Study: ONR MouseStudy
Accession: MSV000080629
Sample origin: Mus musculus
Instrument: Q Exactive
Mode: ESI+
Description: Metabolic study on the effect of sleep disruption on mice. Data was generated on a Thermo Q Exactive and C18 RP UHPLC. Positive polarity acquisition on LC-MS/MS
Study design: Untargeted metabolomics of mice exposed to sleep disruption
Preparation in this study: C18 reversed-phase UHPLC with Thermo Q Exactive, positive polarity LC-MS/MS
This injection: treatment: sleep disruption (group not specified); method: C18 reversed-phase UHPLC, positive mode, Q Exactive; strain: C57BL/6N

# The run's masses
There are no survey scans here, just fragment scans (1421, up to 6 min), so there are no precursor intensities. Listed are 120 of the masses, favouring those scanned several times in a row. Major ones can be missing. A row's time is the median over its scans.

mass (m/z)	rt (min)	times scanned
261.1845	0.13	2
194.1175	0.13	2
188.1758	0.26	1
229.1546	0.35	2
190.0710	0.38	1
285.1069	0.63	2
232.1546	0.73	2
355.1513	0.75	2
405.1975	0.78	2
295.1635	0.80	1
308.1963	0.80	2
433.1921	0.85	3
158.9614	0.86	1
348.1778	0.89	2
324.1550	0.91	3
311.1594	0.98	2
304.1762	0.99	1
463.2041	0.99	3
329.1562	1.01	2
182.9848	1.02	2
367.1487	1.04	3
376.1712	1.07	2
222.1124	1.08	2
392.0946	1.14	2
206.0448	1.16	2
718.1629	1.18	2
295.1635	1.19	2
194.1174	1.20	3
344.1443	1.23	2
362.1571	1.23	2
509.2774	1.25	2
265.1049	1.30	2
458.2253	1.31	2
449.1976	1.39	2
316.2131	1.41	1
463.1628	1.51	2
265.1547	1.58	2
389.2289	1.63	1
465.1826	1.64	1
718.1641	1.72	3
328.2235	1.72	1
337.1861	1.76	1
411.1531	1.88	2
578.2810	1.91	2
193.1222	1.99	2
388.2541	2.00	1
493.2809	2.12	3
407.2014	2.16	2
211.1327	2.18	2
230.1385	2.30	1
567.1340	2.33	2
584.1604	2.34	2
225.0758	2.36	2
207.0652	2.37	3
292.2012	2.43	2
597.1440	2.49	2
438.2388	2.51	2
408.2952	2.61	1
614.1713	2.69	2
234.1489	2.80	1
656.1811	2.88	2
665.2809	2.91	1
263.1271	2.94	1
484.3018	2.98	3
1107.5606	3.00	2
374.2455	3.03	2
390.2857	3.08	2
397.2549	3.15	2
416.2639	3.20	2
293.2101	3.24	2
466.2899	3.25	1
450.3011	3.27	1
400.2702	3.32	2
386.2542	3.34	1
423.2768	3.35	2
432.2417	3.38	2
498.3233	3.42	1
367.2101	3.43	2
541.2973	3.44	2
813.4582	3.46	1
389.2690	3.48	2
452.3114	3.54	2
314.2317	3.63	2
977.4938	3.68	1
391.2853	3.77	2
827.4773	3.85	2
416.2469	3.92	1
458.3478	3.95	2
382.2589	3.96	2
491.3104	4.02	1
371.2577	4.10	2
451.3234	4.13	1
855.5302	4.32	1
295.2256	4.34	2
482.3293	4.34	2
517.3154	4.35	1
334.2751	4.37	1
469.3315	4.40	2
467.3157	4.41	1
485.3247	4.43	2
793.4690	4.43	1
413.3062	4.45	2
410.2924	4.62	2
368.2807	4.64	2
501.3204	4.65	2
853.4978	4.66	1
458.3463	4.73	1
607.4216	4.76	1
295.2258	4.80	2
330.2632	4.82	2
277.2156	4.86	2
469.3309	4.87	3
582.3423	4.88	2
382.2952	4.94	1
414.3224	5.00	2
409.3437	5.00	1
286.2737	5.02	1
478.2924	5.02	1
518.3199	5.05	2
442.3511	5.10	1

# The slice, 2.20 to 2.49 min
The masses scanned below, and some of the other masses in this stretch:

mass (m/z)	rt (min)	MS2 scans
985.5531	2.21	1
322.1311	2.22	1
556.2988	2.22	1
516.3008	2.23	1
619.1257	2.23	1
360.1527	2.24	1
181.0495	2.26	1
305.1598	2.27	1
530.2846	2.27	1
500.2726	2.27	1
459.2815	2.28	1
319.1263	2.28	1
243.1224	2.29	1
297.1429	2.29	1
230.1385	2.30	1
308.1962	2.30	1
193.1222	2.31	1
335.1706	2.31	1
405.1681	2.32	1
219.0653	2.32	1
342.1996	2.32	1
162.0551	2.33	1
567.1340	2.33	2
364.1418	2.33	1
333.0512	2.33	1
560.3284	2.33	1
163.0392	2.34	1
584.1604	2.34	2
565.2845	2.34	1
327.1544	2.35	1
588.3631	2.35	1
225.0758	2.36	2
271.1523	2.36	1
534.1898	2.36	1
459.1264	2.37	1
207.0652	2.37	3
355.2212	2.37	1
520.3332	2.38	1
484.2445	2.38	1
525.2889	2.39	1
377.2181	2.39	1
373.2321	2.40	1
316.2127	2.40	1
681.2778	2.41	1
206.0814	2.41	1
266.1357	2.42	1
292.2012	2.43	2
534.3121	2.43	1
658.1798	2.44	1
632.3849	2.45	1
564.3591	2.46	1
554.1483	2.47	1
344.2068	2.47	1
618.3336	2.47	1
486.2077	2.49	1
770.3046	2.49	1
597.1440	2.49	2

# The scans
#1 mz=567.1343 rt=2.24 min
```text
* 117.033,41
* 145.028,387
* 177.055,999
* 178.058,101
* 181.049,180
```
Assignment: Best ion formula, uncertain: C25H27O15+. Estimated probability 0.66.
Peak assignments: 181.049: C9H9O4+; 177.055: C10H9O3+; 145.028: C9H5O2+; 117.033: C8H5O+
Possible structures for C25H26O15 [M+H]+ (probability): 0.13 COc1cc(C=CC(=O)OC(C(=O)O)C(O)C(O)C(OC(=O)c2cc(OC)c(O)c(OC)c2)C(=O)O)ccc1O (in silico); 0.87 not listed

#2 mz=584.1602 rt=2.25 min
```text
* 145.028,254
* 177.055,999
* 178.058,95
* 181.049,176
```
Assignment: Best ion formula, uncertain: C25H30NO15+. Estimated probability 0.87.
Peak assignments: 181.049: C9H9O4+; 177.055: C10H9O3+; 145.028: C9H5O2+
Possible structures for C25H26O15 [M+NH4]+ (probability): 0.09 COc1cc(C=CC(=O)OC(C(=O)O)C(O)C(O)C(OC(=O)c2cc(OC)c(O)c(OC)c2)C(=O)O)ccc1O (in silico); 0.04 COc1cc(C=CC(=O)OC(C(O)C(=O)O)C(O)C(OC(=O)c2cc(OC)c(O)c(OC)c2)C(=O)O)ccc1O (in silico); 0.87 not listed

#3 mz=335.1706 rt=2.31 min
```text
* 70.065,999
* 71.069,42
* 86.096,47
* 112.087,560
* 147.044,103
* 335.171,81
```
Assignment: Best ion formula, uncertain: C16H23N4O4+. Estimated probability 0.66.
Peak assignments: 335.171: precursor; 147.044: C9H7O2+; 112.087: C5H10N3+; 86.096: C5H12N+; 70.065: C4H8N+

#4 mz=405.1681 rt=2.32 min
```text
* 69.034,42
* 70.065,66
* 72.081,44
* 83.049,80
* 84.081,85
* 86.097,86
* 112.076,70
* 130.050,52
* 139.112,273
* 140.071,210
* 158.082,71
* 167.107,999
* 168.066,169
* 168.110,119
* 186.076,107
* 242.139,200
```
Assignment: The ion is C17H29N2O7S+. This ion alone may not settle the call. Estimated probability 0.92.
Peak assignments: 242.139: C12H20NO4+; 186.076: C8H12NO4+; 168.066: C8H10NO3+; 167.107: C10H15O2+; 158.082: C7H12NO3+; 140.071: C7H10NO2+; 139.112: C9H15O+; 130.050: C5H8NO3+; 112.076: C6H10NO+; 86.097: C5H12N+; 84.081: C5H10N+; 83.049: C5H7O+; 72.081: C4H10N+; 70.065: C4H8N+; 69.034: C4H5O+

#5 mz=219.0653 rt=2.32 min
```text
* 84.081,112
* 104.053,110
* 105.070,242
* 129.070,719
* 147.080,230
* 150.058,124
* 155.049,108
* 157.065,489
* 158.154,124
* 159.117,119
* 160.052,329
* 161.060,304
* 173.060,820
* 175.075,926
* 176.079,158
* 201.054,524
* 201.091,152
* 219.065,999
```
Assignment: Level 4: C12H10O4 | [M+H]+.
Peak assignments: 219.065: precursor; 201.054: C12H9O3+ (H2O lost); 175.075: C11H11O2+ (CO2 lost); 173.060: C11H9O2+ (CH2O2 lost); 161.060: C10H9O2+ (C2H2O2 lost); 160.052: C10H8O2+•; 157.065: C11H9O+ (CH2O3 lost); 155.049: C11H7O+ (CH2O2 + H2O lost); 147.080: C10H11O+ (C2O3 lost); 129.070: C10H9+ (C2H2O4 lost); 105.070: C8H9+

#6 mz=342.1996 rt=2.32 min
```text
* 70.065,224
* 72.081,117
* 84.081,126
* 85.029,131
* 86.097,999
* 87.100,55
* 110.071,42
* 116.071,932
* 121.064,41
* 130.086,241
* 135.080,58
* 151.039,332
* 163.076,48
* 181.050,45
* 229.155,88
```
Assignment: Ion C16H28N3O5+, likely [M+H]+ of C16H27N3O5; structure open. Estimated probability 0.94.
Peak assignments: 229.155: C11H21N2O3+; 181.050: C9H9O4+; 163.076: C10H11O2+; 151.039: C8H7O3+; 135.080: C9H11O+; 130.086: C6H12NO2+; 121.064: C8H9O+; 116.071: C5H10NO2+; 110.071: C5H8N3+; 86.097: C5H12N+; 85.029: C4H5O2+; 84.081: C5H10N+; 72.081: C4H10N+; 70.065: C4H8N+

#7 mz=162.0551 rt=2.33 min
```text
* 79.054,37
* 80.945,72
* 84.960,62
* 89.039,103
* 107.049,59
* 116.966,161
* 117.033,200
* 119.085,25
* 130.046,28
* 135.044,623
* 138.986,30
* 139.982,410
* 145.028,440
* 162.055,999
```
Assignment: Tentatively 3-(3,4-dihydroxyphenyl)prop-2-enamide, NC(=O)C=Cc1ccc(O)c(O)c1 (C9H9NO3, [M+H-H2O]+). Estimated probability 0.59.
Peak assignments: 162.055: precursor; 145.028: C9H5O2+ (NH3 lost); 135.044: C8H7O2+ (HCN lost); 117.033: C8H5O+ (CH3NO lost); 107.049: C7H7O+ (C2HNO lost); 89.039: C7H5+ (C2H3NO2 lost); 79.054: C6H7+ (C3HNO2 lost)
Possible structures for C9H9NO3 [M+H-H2O]+ (probability): 0.59 3-(3,4-dihydroxyphenyl)prop-2-enamide, NC(=O)C=Cc1ccc(O)c(O)c1; 0.41 not listed

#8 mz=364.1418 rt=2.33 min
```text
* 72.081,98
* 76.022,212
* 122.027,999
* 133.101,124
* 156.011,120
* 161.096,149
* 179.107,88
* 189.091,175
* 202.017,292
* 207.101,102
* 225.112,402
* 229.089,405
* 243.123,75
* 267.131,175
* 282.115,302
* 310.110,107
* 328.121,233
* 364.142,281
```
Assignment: Ion C15H26NO7S+, likely [M+H]+ of C15H25NO7S; structure open. Estimated probability 0.97.
Peak assignments: 364.142: precursor; 328.121: C15H22NO5S+ (2 H2O lost); 310.110: C15H20NO4S+ (3 H2O lost); 282.115: C14H20NO3S+; 243.123: C12H19O5+; 229.089: C11H17O3S+; 225.112: C12H17O4+; 207.101: C12H15O3+; 202.017: C7H8NO4S+; 189.091: C12H13O2+; 179.107: C11H15O2+; 161.096: C11H13O+; 156.011: C6H6NO2S+; 133.101: C10H13+; 122.027: C3H8NO2S+; 76.022: C2H6NS+; 72.081: C4H10N+

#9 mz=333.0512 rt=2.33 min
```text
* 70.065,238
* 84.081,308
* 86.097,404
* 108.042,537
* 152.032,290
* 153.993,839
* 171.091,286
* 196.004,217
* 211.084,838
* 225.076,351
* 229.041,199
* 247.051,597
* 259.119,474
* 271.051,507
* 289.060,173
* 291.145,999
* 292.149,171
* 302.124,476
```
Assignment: Ion C13H14N2NaO5S+, likely [M+Na]+ of C13H14N2O5S; structure open. This ion alone may not settle the call. Estimated probability 0.82.
Peak assignments: 289.060: C12H14N2NaO3S+ (CO2 lost); 271.051: C12H12N2NaO2S+ (CH2O3 lost); 247.051: C10H12N2NaO2S+ (C3H2O3 lost); 229.041: C10H10N2NaOS+; 225.076: C11H13O5+; 211.084: C11H12N2NaO+; 171.091: C11H11N2+; 153.993: C4H5NNaO2S+; 152.032: C5H7NNaO3+; 108.042: C4H7NNaO+; 84.081: C5H10N+; 70.065: C4H8N+

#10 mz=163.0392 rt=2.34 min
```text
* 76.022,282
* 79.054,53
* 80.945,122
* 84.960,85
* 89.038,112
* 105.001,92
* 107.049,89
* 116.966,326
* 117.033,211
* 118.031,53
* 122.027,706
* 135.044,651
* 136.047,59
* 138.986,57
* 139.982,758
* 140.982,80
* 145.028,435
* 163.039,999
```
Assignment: Comes out with scan 7, and together they fit one molecule, C9H9NO3, as [M+H-H2O]+ there and [M+H-NH3]+ here. So this ion is probably C9H7O3+.

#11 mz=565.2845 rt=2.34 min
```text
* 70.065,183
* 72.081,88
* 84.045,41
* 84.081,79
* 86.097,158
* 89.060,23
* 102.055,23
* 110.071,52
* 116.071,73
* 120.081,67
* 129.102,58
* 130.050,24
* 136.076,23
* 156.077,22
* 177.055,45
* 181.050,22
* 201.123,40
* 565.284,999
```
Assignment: Fragments with one fitting formula: 130.050 C5H8NO3+, 120.081 C8H10N+, 116.071 C5H10NO2+, 110.071 C5H8N3+, 102.055 C4H8NO2+, 89.060 C4H9O2+, 86.097 C5H12N+, 84.081 C5H10N+, 84.045 C4H6NO+, 72.081 C4H10N+, 70.065 C4H8N+.

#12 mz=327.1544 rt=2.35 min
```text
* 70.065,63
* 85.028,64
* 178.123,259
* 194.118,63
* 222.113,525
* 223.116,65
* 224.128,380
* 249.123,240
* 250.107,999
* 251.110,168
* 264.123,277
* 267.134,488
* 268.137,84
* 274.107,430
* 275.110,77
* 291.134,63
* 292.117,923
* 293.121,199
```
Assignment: Best ion formula, uncertain: C15H23N2O6+. Estimated probability 0.52.
Peak assignments: 292.117: C15H18NO5+ (H2O + NH3 lost); 291.134: C15H19N2O4+ (2 H2O lost); 274.107: C15H16NO4+ (2 H2O + NH3 lost); 267.134: C13H19N2O4+ (C2H4O2 lost); 264.123: C14H18NO4+ (CH5NO2 lost); 250.107: C13H16NO4+ (C2H7NO2 lost); 249.123: C13H17N2O3+ (C2H6O3 lost); 224.128: C12H18NO3+; 222.113: C12H16NO3+; 194.118: C11H16NO2+; 178.123: C11H16NO+; 85.028: C4H5O2+; 70.065: C4H8N+

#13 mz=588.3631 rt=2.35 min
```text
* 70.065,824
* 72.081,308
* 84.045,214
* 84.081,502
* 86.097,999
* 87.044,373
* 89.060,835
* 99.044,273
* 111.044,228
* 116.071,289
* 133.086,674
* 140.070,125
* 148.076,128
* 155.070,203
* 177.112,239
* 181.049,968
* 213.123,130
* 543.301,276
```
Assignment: Fragments with one fitting formula: 116.071 C5H10NO2+, 89.060 C4H9O2+, 87.044 C4H7O2+, 86.097 C5H12N+, 84.081 C5H10N+, 84.045 C4H6NO+, 72.081 C4H10N+, 70.065 C4H8N+. Candidate ion formulas, none certain: C32H50N3O7+, score 0.23.

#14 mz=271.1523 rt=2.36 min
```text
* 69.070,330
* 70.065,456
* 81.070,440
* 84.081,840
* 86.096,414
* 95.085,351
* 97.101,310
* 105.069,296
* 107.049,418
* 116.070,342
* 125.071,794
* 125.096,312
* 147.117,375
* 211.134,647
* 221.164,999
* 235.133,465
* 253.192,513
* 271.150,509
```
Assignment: Best ion formula, uncertain: C17H20NO2+. The selected precursor is its M+1 isotope peak. Estimated probability 0.64.

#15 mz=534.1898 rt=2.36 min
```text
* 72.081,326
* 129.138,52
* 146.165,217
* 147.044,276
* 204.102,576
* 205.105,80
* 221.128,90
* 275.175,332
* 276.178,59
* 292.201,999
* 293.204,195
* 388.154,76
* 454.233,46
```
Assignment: Ion C25H32N3O8S+, likely [M+H]+ of C25H31N3O8S; structure open. Estimated probability 0.89.
Peak assignments: 454.233: C25H32N3O5+ (SO3 lost); 292.201: C16H26N3O2+; 275.175: C16H23N2O2+; 221.128: C12H17N2O2+; 204.102: C12H14NO2+; 147.044: C9H7O2+; 146.165: C7H20N3+; 129.138: C7H17N2+; 72.081: C4H10N+
Possible structures for C25H31N3O8S [M+H]+ (probability): 0.12 O=C(C=Cc1ccc(O)cc1)NCCCCNCCCNC(=O)C=Cc1ccc(O)c(OS(=O)(=O)O)c1 (in silico); 0.05 O=C(C=Cc1ccc(O)cc1)NCCCCNCCCNC(=O)C=Cc1ccc(OS(=O)(=O)O)c(O)c1 (in silico); 0.83 not listed

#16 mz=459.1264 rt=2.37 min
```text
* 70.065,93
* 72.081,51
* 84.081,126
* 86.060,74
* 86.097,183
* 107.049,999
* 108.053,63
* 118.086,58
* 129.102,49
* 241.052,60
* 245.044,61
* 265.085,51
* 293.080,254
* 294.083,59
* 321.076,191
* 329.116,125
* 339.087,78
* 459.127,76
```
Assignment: Fragments with one fitting formula: 118.086 C5H12NO2+, 86.097 C5H12N+, 86.060 C4H8NO+, 84.081 C5H10N+, 72.081 C4H10N+, 70.065 C4H8N+. Candidate ion formulas, none certain: C17H24N4O9P+, score 0.17.

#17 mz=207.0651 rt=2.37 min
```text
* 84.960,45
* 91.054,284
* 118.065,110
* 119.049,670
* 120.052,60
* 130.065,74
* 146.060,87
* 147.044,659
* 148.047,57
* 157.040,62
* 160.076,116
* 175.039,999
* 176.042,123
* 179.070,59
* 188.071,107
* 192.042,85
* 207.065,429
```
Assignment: Likely Sinapic acid, COc1cc(C=CC(=O)O)cc(OC)c1O or a close isomer (C11H12O5, [M+H-H2O]+). Estimated probability 0.85.
Peak assignments: 207.065: precursor; 179.070: C10H11O3+ (CO lost); 175.039: C10H7O3+ (CH4O lost); 147.044: C9H7O2+ (C2H4O2 lost); 119.049: C8H7O+ (C3H4O3 lost); 91.054: C7H7+
Possible structures for C11H12O5 [M+H-H2O]+ (probability): 0.40 Sinapic acid, COc1cc(C=CC(=O)O)cc(OC)c1O; 0.60 not listed

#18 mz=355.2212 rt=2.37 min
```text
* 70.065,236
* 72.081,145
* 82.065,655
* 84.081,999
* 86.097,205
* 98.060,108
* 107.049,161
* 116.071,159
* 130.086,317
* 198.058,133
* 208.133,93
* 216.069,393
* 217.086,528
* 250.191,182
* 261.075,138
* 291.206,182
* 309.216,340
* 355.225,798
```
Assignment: Neutral losses: CH2O2 to 309.216, CH2O2 + H2O to 291.206. Fragments with one fitting formula: 116.071 C5H10NO2+, 107.049 C7H7O+, 98.060 C5H8NO+, 86.097 C5H12N+, 84.081 C5H10N+, 82.065 C5H8N+, 72.081 C4H10N+, 70.065 C4H8N+.

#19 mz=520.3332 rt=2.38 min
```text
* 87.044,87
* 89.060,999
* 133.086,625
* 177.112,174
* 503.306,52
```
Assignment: Level 2: undecaethylene glycol | C22H46O12 | [M+NH4]+ | OCCOCCOCCOCCOCCOCCOCCOCCOCCOCCOCCO.
Peak assignments: 503.306: C22H47O12+ (NH3 lost); 177.112: C8H17O4+; 133.086: C6H13O3+; 89.060: C4H9O2+; 87.044: C4H7O2+

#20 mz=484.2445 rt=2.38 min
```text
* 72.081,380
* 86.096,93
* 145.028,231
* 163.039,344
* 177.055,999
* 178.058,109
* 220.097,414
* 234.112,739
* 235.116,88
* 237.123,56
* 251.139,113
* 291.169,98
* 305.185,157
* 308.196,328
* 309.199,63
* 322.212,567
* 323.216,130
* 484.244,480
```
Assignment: The ion is C26H34N3O6+. Estimated probability 1.00.
Peak assignments: 484.244: precursor; 322.212: C17H28N3O3+; 308.196: C16H26N3O3+; 305.185: C17H25N2O3+; 291.169: C16H23N2O3+; 251.139: C13H19N2O3+; 237.123: C12H17N2O3+; 234.112: C13H16NO3+; 220.097: C12H14NO3+; 177.055: C10H9O3+; 163.039: C9H7O3+; 145.028: C9H5O2+; 86.096: C5H12N+; 72.081: C4H10N+

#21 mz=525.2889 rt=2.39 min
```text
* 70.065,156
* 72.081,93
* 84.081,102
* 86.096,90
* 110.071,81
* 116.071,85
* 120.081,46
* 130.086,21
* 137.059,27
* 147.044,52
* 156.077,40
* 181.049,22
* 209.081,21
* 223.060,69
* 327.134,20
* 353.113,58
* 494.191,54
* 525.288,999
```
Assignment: Comes out with scan 19, and the two masses fit one molecule, C22H46O12, as [M+NH4]+ there and [M+Na]+ here. Without that clue: Fragments with one fitting formula: 120.081 C8H10N+, 116.071 C5H10NO2+, 86.096 C5H12N+, 84.081 C5H10N+, 72.081 C4H10N+, 70.065 C4H8N+.

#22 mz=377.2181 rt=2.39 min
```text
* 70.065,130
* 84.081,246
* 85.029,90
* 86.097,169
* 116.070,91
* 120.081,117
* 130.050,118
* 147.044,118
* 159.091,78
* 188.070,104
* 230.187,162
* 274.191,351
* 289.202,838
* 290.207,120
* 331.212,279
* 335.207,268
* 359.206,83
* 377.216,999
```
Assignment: Neutral losses: C2H2O to 335.207, CH2O2 to 331.212. Candidate ion formulas, none certain: C19H29N4O4+, score 0.69. Top candidate: [M+H]+ of C19H28N4O4. Assuming C19H29N4O4+: fragments: 359.206 C19H27N4O3+, 335.207 C17H27N4O3+, 331.212 C18H27N4O2+, 289.202 C16H25N4O+, 274.191 C16H24N3O+, 230.187 C11H24N3O2+, 188.070 C11H10NO2+, 159.091 C10H11N2+, 147.044 C9H7O2+, 130.050 C5H8NO3+, 120.081 C8H10N+, 116.070 C5H10NO2+, 86.097 C5H12N+, 85.029 C4H5O2+, 84.081 C5H10N+, 70.065 C4H8N+.

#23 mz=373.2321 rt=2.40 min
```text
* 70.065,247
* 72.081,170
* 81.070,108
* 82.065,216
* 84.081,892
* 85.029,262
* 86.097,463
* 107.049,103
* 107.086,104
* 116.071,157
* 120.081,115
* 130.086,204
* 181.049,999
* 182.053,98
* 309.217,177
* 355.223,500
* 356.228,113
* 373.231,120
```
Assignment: Ion C18H33N2O6+, likely [M+H]+ of C18H32N2O6; structure open. Estimated probability 0.88.
Peak assignments: 373.231: precursor; 355.223: C18H31N2O5+ (H2O lost); 309.217: C17H29N2O3+ (CH2O2 + H2O lost); 181.049: C9H9O4+; 130.086: C6H12NO2+; 120.081: C8H10N+; 116.071: C5H10NO2+; 107.086: C8H11+; 107.049: C7H7O+; 86.097: C5H12N+; 85.029: C4H5O2+; 84.081: C5H10N+; 82.065: C5H8N+; 81.070: C6H9+; 72.081: C4H10N+; 70.065: C4H8N+

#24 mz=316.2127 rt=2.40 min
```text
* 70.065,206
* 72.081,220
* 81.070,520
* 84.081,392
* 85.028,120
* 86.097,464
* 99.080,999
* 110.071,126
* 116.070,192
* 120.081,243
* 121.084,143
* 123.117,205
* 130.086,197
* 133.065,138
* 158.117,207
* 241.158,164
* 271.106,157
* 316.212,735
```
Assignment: Tentatively the lipid CAR 9:1;O (C16H29NO5, [M+H]+). Estimated probability 0.54.
Peak assignments: 316.212: precursor; 158.117: C8H16NO2+; 133.065: C9H9O+; 130.086: C6H12NO2+; 123.117: C9H15+; 120.081: C8H10N+; 116.070: C5H10NO2+; 99.080: C6H11O+; 86.097: C5H12N+; 85.028: C4H5O2+; 84.081: C5H10N+; 81.070: C6H9+; 72.081: C4H10N+; 70.065: C4H8N+

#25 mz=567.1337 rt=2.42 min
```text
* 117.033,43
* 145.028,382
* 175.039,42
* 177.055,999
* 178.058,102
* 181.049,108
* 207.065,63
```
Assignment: Best ion formula, uncertain: C25H27O15+. Estimated probability 0.66.
Peak assignments: 207.065: C11H11O4+; 181.049: C9H9O4+; 177.055: C10H9O3+; 175.039: C10H7O3+; 145.028: C9H5O2+; 117.033: C8H5O+
Possible structures for C25H26O15 [M+H]+ (probability): 0.13 COc1cc(C=CC(=O)OC(C(=O)O)C(O)C(O)C(OC(=O)c2cc(OC)c(O)c(OC)c2)C(=O)O)ccc1O (in silico); 0.87 not listed

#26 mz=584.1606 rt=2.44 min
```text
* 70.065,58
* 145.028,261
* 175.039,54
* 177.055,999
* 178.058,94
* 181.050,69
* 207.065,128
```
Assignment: Best ion formula, uncertain: C25H30NO15+. Estimated probability 0.87.
Peak assignments: 207.065: C11H11O4+; 181.050: C9H9O4+; 177.055: C10H9O3+; 175.039: C10H7O3+; 145.028: C9H5O2+
Possible structures for C25H26O15 [M+NH4]+ (probability): 0.09 COc1cc(C=CC(=O)OC(C(=O)O)C(O)C(O)C(OC(=O)c2cc(OC)c(O)c(OC)c2)C(=O)O)ccc1O (in silico); 0.04 COc1cc(C=CC(=O)OC(C(O)C(=O)O)C(O)C(OC(=O)c2cc(OC)c(O)c(OC)c2)C(=O)O)ccc1O (in silico); 0.87 not listed

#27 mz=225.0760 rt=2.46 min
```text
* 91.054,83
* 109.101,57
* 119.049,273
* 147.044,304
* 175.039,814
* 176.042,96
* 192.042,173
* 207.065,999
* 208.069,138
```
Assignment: Appears at about the same time as scan 17, and together they fit one molecule, C11H12O5, as [M+H-H2O]+ there and [M+H]+ here. Putatively Sinapic acid (C11H12O5, [M+H]+): COc1cc(C=CC(=O)O)cc(OC)c1O.
Peak assignments: 207.065: C11H11O4+ (H2O lost); 192.042: C10H8O4+•; 175.039: C10H7O3+; 147.044: C9H7O2+ coumaroyl acylium; 119.049: C8H7O+; 91.054: C7H7+ benzyl/tropylium

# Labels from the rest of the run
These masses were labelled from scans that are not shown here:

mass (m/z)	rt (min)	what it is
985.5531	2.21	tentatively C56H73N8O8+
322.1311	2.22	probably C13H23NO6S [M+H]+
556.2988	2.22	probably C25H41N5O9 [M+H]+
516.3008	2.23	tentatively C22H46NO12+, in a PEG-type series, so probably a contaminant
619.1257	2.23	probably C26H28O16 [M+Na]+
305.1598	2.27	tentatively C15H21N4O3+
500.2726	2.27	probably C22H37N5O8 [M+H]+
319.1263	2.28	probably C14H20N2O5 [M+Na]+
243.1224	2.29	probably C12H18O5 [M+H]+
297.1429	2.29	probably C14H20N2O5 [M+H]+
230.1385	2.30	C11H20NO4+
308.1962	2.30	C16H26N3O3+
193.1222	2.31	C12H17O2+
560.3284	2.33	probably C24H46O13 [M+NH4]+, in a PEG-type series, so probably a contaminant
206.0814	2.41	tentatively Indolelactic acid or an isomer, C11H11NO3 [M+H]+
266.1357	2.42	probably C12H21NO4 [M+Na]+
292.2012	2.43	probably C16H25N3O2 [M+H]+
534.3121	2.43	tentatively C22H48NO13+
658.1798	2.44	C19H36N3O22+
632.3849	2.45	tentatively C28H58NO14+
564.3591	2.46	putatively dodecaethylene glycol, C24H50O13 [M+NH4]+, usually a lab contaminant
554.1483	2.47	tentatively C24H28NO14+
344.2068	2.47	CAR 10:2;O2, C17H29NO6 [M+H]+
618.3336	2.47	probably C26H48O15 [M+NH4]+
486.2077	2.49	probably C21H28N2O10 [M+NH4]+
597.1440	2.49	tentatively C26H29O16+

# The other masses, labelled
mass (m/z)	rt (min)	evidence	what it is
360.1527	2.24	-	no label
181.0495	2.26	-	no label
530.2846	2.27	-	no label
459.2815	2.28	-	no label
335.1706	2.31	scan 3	tentatively C16H23N4O4+
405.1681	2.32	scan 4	probably C17H29N2O7S+
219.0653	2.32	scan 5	probably C12H10O4 [M+H]+
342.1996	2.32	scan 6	probably C16H27N3O5 [M+H]+
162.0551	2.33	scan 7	tentatively 3-(3,4-dihydroxyphenyl)prop-2-enamide, C9H9NO3 [M+H-H2O]+
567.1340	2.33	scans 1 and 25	tentatively C25H27O15+
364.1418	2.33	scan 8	probably C15H25NO7S [M+H]+
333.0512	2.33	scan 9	probably C13H14N2O5S [M+Na]+
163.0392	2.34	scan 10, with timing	probably [M+H-NH3]+ of the molecule that gives 162.0551 (tentatively 3-(3,4-dihydroxyphenyl)prop-2-enamide)
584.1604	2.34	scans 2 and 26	tentatively C25H30NO15+
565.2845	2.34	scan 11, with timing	probably [M+Na]+ of the molecule that gives 560.3284 (C24H46O13), in a PEG-type series, so probably a contaminant
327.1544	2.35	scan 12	tentatively C15H23N2O6+
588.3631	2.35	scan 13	no label
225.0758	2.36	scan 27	putatively Sinapic acid, C11H12O5 [M+H]+
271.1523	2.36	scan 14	perhaps an isotope peak of C17H20NO2+
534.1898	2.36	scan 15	probably C25H31N3O8S [M+H]+
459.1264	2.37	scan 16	no label
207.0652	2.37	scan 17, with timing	probably [M+H-H2O]+ of the molecule that gives 225.0758 (putatively Sinapic acid)
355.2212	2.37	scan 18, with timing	probably [M+H-H2O]+ of the molecule that gives 373.2321 (C18H32N2O6)
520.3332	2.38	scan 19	putatively undecaethylene glycol, C22H46O12 [M+NH4]+, usually a lab contaminant
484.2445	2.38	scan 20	C26H34N3O6+
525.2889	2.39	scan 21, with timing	probably [M+Na]+ of the molecule that gives 520.3332 (putatively undecaethylene glycol), usually a lab contaminant
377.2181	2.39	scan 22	no label
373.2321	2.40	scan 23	probably C18H32N2O6 [M+H]+
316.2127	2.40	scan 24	tentatively CAR 9:1;O, C16H29NO5 [M+H]+
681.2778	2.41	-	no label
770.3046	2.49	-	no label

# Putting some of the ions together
- At 2.33 min, 2 masses probably come from one molecule, tentatively 3-(3,4-dihydroxyphenyl)prop-2-enamide (C9H9NO3): 162.0551 [M+H-H2O]+ and 163.0392 [M+H-NH3]+.
- At 2.33 min, 2 masses probably come from one molecule, C24H46O13, in a PEG-type series, so probably a contaminant: 560.3284 [M+NH4]+ and 565.2845 [M+Na]+.
- At 2.36 min, 2 masses probably come from one molecule, putatively Sinapic acid (C11H12O5): 225.0758 [M+H]+ and 207.0652 [M+H-H2O]+.
- At 2.38 min, 2 masses probably come from one molecule, putatively undecaethylene glycol (C22H46O12), usually a lab contaminant: 520.3332 [M+NH4]+ and 525.2889 [M+Na]+.
- At 2.40 min, 2 masses probably come from one molecule, C18H32N2O6: 373.2321 [M+H]+ and 355.2212 [M+H-H2O]+.